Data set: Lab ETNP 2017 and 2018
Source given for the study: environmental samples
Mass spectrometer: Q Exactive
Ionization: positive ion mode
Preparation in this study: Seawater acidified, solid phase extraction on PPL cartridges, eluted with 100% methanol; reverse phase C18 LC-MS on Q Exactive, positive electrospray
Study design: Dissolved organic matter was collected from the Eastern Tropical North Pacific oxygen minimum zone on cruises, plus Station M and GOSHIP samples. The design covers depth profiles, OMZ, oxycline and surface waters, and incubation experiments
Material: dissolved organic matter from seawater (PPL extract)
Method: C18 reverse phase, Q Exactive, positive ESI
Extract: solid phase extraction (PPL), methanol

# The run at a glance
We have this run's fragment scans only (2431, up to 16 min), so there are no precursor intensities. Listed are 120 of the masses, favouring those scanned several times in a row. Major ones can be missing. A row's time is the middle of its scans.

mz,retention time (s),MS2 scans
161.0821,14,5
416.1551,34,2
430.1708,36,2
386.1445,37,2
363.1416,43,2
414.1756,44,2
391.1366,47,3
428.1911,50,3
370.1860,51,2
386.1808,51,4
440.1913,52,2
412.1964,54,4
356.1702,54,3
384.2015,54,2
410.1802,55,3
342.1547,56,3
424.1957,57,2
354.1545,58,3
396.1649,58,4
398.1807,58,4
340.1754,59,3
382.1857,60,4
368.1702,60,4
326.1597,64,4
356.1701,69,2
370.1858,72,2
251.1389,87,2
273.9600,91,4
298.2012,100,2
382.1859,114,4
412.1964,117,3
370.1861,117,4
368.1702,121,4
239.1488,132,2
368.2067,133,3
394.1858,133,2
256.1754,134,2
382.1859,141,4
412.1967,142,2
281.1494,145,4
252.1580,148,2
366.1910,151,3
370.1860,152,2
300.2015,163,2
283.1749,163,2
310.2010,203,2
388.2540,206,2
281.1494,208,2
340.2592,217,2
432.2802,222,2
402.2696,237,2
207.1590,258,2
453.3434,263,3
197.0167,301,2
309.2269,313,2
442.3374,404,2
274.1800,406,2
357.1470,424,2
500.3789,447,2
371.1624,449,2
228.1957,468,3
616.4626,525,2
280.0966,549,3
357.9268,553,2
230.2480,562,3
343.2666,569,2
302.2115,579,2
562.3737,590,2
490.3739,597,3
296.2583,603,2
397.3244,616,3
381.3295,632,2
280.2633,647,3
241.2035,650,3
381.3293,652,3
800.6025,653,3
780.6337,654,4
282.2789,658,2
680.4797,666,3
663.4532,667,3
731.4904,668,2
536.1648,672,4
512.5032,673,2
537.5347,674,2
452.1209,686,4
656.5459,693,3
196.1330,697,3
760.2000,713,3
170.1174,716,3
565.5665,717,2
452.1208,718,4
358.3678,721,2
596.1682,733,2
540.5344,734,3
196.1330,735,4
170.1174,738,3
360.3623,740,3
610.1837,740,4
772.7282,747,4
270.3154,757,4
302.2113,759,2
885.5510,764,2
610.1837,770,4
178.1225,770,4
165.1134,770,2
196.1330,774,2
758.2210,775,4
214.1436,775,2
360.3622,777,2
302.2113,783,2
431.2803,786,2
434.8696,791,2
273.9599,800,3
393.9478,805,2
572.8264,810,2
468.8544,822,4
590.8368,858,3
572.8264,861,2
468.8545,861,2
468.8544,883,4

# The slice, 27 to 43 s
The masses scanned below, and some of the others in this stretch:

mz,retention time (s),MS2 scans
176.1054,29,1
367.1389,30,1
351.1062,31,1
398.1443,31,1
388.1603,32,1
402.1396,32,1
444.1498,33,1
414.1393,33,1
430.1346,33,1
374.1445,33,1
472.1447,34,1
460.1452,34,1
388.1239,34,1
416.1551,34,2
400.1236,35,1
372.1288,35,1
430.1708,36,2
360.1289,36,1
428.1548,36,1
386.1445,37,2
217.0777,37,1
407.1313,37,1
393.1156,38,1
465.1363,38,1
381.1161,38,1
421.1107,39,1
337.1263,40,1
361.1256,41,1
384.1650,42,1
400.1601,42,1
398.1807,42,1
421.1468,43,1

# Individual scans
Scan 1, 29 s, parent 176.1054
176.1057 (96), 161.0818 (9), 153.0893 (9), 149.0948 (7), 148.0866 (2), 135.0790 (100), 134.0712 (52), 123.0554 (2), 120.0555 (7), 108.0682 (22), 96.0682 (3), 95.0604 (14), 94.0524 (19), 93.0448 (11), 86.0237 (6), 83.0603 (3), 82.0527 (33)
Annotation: Low-mass fragments fit 161.0818 C8H9N4+, 134.0712 C7H8N3+, 120.0555 C6H6N3+. No confident formula. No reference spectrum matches.

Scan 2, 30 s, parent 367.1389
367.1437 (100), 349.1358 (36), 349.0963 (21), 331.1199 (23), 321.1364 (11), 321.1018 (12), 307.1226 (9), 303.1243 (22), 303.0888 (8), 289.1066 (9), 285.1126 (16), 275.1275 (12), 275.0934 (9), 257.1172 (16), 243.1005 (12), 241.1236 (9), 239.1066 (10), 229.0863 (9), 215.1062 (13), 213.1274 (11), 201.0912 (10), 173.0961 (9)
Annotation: No confident formula. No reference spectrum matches.

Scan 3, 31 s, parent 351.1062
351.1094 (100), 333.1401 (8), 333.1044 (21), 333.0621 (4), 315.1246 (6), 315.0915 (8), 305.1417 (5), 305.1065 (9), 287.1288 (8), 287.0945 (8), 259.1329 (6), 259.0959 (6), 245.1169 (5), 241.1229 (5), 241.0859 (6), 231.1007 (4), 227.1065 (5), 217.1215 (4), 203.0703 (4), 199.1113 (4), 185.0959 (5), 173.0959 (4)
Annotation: No confident formula. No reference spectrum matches.

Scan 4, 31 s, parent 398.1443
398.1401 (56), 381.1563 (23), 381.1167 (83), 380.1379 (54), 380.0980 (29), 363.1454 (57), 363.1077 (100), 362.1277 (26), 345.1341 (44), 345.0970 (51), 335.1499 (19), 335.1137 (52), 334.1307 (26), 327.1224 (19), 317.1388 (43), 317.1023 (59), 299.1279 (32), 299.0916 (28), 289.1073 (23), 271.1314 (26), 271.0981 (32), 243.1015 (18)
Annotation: Precursor loses NH3 to 381.1167, H2O + NH3 to 363.1077. No confident formula. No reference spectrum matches.

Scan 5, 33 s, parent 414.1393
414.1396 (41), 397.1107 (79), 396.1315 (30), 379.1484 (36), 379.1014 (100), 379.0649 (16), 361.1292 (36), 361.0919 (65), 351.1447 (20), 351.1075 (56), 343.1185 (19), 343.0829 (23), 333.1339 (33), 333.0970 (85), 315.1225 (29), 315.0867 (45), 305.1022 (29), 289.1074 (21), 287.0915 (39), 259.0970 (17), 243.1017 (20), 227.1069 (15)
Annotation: C18H24NO10+; most likely C18H20O10 as [M+NH4]+. No structure assigned.
Fragment ions:
m/z 227.1069 C15H15O2+
m/z 243.1017 C15H15O3+
m/z 259.0970 C15H15O4+
m/z 287.0915 C16H15O5+
m/z 289.1074 C16H17O5+
m/z 305.1022 C16H17O6+
m/z 315.0867 C17H15O6+
m/z 333.0970 C17H17O7+
m/z 351.1075 C17H19O8+
m/z 361.0919 C18H17O8+
m/z 379.1014 C18H19O9+
m/z 414.1396 precursor

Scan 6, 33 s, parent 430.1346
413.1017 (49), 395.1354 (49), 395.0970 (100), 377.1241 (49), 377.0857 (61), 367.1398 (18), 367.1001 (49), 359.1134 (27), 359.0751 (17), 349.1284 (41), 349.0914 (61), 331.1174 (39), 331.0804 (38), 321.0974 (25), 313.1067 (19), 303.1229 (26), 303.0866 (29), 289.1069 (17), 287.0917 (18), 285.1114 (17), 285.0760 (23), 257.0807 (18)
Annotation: C18H24NO11+; most likely C18H20O11 as [M+NH4]+. No structure assigned.
Fragment ions:
m/z 257.0807 C15H13O4+
m/z 285.0760 C16H13O5+
m/z 285.1114 C17H17O4+
m/z 287.0917 C16H15O5+
m/z 289.1069 C16H17O5+
m/z 303.0866 C16H15O6+
m/z 303.1229 C17H19O5+
m/z 321.0974 C16H17O7+
m/z 331.0804 C17H15O7+
m/z 349.0914 C17H17O8+
m/z 359.0751 C18H15O8+
m/z 377.0857 C18H17O9+
m/z 395.0970 C18H19O10+

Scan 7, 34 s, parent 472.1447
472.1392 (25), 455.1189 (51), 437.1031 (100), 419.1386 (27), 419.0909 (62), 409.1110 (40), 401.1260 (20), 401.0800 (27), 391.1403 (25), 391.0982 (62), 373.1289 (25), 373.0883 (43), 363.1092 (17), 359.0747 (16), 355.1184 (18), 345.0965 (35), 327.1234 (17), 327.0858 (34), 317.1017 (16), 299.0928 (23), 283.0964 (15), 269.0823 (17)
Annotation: C20H26NO12+; most likely C20H22O12 as [M+NH4]+. No structure assigned.

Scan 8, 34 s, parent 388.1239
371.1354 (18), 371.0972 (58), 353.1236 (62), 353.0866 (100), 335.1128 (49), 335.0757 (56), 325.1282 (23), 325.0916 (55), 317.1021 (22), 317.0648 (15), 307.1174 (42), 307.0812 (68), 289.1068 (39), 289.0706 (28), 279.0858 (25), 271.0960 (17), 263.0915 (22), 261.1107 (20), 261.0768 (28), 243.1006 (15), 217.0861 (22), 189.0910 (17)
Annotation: C16H22NO10+; most likely C16H18O10 as [M+NH4]+. No structure assigned.
Fragment ions:
m/z 189.0910 C12H13O2+
m/z 217.0861 C13H13O3+
m/z 243.1006 C15H15O3+
m/z 263.0915 C14H15O5+
m/z 279.0858 C14H15O6+
m/z 289.0706 C15H13O6+
m/z 307.0812 C15H15O7+
m/z 317.0648 C16H13O7+
m/z 325.0916 C15H17O8+
m/z 335.0757 C16H15O8+
m/z 353.0866 C16H17O9+
m/z 371.0972 C16H19O10+

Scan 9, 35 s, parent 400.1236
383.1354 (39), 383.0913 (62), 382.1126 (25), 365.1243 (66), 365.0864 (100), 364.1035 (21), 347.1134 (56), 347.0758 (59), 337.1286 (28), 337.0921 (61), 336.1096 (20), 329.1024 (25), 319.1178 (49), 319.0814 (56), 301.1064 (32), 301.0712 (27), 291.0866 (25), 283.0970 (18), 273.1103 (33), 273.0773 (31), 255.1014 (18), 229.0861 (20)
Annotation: Ion formula probably C17H22NO10+.
Fragment ions:
m/z 229.0861 C14H13O3+
m/z 255.1014 C16H15O3+
m/z 291.0866 C15H15O6+
m/z 301.0712 C16H13O6+
m/z 319.0814 C16H15O7+
m/z 337.0921 C16H17O8+
m/z 347.0758 C17H15O8+
m/z 364.1035 C17H18NO8+
m/z 365.0864 C17H17O9+
m/z 382.1126 C17H20NO9+

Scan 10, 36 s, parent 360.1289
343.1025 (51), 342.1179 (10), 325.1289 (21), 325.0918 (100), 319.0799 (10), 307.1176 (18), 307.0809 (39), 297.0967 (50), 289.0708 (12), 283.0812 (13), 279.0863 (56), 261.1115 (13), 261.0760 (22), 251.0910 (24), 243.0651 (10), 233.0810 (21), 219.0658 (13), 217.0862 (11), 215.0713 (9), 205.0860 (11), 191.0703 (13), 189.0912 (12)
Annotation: The ion is C15H22NO9+.
Fragment ions:
m/z 189.0912 C12H13O2+
m/z 191.0703 C11H11O3+
m/z 205.0860 C12H13O3+
m/z 217.0862 C13H13O3+
m/z 219.0658 C12H11O4+
m/z 233.0810 C13H13O4+
m/z 243.0651 C14H11O4+
m/z 251.0910 C13H15O5+
m/z 261.0760 C14H13O5+
m/z 279.0863 C14H15O6+
m/z 283.0812 C13H15O7+
m/z 289.0708 C15H13O6+
m/z 297.0967 C14H17O7+
m/z 307.0809 C15H15O7+
m/z 325.0918 C15H17O8+
m/z 342.1179 C15H20NO8+
m/z 343.1025 C15H19O9+

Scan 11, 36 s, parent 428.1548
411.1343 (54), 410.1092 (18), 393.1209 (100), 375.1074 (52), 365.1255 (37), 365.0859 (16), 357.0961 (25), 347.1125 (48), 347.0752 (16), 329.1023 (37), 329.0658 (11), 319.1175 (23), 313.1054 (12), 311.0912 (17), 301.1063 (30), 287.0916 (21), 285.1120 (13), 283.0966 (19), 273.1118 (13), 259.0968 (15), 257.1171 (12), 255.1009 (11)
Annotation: Ion formula probably C19H26NO10+. The call may need more than this one scan.
Fragment ions:
m/z 255.1009 C16H15O3+
m/z 257.1171 C16H17O3+
m/z 259.0968 C15H15O4+
m/z 273.1118 C16H17O4+
m/z 283.0966 C17H15O4+
m/z 285.1120 C17H17O4+
m/z 287.0916 C16H15O5+
m/z 301.1063 C17H17O5+
m/z 311.0912 C18H15O5+
m/z 319.1175 C17H19O6+
m/z 329.0658 C17H13O7+
m/z 329.1023 C18H17O6+
m/z 347.0752 C17H15O8+
m/z 347.1125 C18H19O7+
m/z 357.0961 C19H17O7+
m/z 365.0859 C17H17O9+
m/z 375.1074 C19H19O8+

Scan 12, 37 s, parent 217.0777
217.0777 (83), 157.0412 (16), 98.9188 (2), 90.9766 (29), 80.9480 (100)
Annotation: Ion formula probably C13H14OP+. A better scan would help confirm this. Some main peaks are unassigned, so the spectrum may be mixed.

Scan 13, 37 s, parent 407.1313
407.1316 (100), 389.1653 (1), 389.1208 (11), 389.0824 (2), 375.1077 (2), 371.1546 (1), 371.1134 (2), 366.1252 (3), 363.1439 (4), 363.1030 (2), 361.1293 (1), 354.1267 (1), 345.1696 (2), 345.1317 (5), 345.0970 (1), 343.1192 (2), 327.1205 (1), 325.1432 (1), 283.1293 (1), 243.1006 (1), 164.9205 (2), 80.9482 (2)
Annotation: Ion formula probably C18H24NaO9+.

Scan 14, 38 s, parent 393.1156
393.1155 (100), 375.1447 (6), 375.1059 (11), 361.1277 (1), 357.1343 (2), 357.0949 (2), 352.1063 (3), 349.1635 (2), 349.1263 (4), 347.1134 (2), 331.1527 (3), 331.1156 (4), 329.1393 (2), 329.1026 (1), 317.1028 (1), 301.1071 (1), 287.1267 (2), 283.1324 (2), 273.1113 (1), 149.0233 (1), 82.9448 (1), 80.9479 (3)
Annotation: C17H22NaO9+; most likely C17H22O9 as [M+Na]+. No structure assigned.

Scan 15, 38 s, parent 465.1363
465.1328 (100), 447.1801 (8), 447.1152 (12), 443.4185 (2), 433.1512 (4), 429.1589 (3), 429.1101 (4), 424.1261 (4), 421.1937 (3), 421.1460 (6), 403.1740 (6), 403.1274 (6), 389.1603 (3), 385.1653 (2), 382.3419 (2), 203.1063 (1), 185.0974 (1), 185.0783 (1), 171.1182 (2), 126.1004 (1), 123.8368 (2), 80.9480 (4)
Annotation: Precursor loses HCl to 429.1589, CO2 to 421.1460. No confident formula. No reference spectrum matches.

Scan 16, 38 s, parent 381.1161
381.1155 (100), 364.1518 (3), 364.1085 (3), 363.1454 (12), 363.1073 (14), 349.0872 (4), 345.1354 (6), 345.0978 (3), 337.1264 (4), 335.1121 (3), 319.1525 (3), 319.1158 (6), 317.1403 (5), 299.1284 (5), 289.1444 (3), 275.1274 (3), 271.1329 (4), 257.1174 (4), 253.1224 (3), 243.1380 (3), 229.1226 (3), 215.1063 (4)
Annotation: Precursor loses CO2 to 337.1264. No confident formula. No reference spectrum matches.

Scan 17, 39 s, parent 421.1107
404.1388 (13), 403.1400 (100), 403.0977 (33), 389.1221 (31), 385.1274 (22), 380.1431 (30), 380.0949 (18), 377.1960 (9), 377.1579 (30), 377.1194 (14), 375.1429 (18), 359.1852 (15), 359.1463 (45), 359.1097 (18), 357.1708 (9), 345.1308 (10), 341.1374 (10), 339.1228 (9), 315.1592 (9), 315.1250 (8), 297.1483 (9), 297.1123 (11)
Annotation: The ion is C18H22NaO10+. Another ion of the same compound would help confirm this.

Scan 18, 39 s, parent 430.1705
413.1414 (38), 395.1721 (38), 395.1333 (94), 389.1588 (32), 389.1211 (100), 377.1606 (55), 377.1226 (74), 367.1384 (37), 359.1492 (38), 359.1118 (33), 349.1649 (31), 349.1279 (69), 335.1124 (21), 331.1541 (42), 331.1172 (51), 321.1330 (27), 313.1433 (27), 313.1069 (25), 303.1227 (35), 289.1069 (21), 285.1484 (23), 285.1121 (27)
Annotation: C19H28NO10+; most likely C19H24O10 as [M+NH4]+. No structure assigned.
Fragment ions:
m/z 285.1121 C17H17O4+
m/z 285.1484 C18H21O3+
m/z 289.1069 C16H17O5+
m/z 303.1227 C17H19O5+
m/z 313.1069 C18H17O5+
m/z 321.1330 C17H21O6+
m/z 331.1172 C18H19O6+
m/z 335.1124 C17H19O7+
m/z 349.1279 C18H21O7+
m/z 359.1118 C19H19O7+
m/z 367.1384 C18H23O8+
m/z 377.1226 C19H21O8+
m/z 395.1333 C19H23O9+

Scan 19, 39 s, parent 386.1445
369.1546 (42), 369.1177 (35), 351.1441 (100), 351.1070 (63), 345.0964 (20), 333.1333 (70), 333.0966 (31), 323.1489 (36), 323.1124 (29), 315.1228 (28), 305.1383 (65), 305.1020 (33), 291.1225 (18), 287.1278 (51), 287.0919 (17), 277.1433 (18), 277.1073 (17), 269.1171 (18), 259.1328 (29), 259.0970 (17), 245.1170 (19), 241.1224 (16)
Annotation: C17H24NO9+; most likely C17H20O9 as [M+NH4]+. No structure assigned.
Fragment ions:
m/z 241.1224 C16H17O2+
m/z 245.1170 C15H17O3+
m/z 259.0970 C15H15O4+
m/z 259.1328 C16H19O3+
m/z 277.1073 C15H17O5+
m/z 277.1433 C16H21O4+
m/z 287.0919 C16H15O5+
m/z 291.1225 C16H19O5+
m/z 305.1020 C16H17O6+
m/z 323.1124 C16H19O7+
m/z 333.0966 C17H17O7+
m/z 351.1070 C17H19O8+
m/z 369.1177 C17H21O9+

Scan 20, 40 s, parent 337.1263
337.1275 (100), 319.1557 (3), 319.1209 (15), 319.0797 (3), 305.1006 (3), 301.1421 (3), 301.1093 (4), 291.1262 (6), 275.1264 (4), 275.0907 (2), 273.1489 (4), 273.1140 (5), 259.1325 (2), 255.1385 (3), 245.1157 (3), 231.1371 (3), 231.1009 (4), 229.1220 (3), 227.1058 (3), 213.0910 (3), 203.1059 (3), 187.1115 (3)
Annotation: Precursor loses CH4O to 305.1006. No confident formula. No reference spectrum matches.

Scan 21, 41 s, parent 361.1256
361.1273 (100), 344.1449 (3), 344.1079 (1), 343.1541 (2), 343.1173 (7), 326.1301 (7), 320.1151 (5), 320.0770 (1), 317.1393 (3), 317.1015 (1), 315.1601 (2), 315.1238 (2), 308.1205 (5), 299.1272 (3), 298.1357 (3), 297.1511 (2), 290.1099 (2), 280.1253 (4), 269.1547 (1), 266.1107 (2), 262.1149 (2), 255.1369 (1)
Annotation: Ion formula probably C17H22NaO7+. Another ion of the same compound would help confirm this.

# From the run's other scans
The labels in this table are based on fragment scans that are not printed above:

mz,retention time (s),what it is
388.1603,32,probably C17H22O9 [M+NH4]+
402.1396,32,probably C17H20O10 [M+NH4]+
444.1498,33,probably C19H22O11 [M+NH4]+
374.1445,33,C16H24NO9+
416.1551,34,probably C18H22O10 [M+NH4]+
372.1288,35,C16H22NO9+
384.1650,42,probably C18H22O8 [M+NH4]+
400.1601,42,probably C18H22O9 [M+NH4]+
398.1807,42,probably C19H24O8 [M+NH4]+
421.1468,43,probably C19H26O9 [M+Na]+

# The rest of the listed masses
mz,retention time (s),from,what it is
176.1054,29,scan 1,unknown
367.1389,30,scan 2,unknown
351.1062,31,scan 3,unknown
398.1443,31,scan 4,unknown
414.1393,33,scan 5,probably C18H20O10 [M+NH4]+
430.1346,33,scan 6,probably C18H20O11 [M+NH4]+
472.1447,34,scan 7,probably C20H22O12 [M+NH4]+
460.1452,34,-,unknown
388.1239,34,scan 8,probably C16H18O10 [M+NH4]+
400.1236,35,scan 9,tentatively C17H22NO10+
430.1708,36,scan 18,probably C19H24O10 [M+NH4]+
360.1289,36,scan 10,C15H22NO9+
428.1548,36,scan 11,tentatively C19H26NO10+
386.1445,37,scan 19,probably C17H20O9 [M+NH4]+
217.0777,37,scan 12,tentatively C13H14OP+ (the spectrum may be mixed)
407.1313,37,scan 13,tentatively C18H24NaO9+
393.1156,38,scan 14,probably C17H22O9 [M+Na]+
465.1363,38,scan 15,unknown
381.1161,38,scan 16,unknown
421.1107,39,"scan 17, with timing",probably [M+Na]+ of the molecule that gives 416.1551 (C18H22O10)
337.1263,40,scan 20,unknown
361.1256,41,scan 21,tentatively C17H22NaO7+

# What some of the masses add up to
- At 34 s, 2 masses probably come from one molecule, C18H22O10: 416.1551 [M+NH4]+ and 421.1107 [M+Na]+.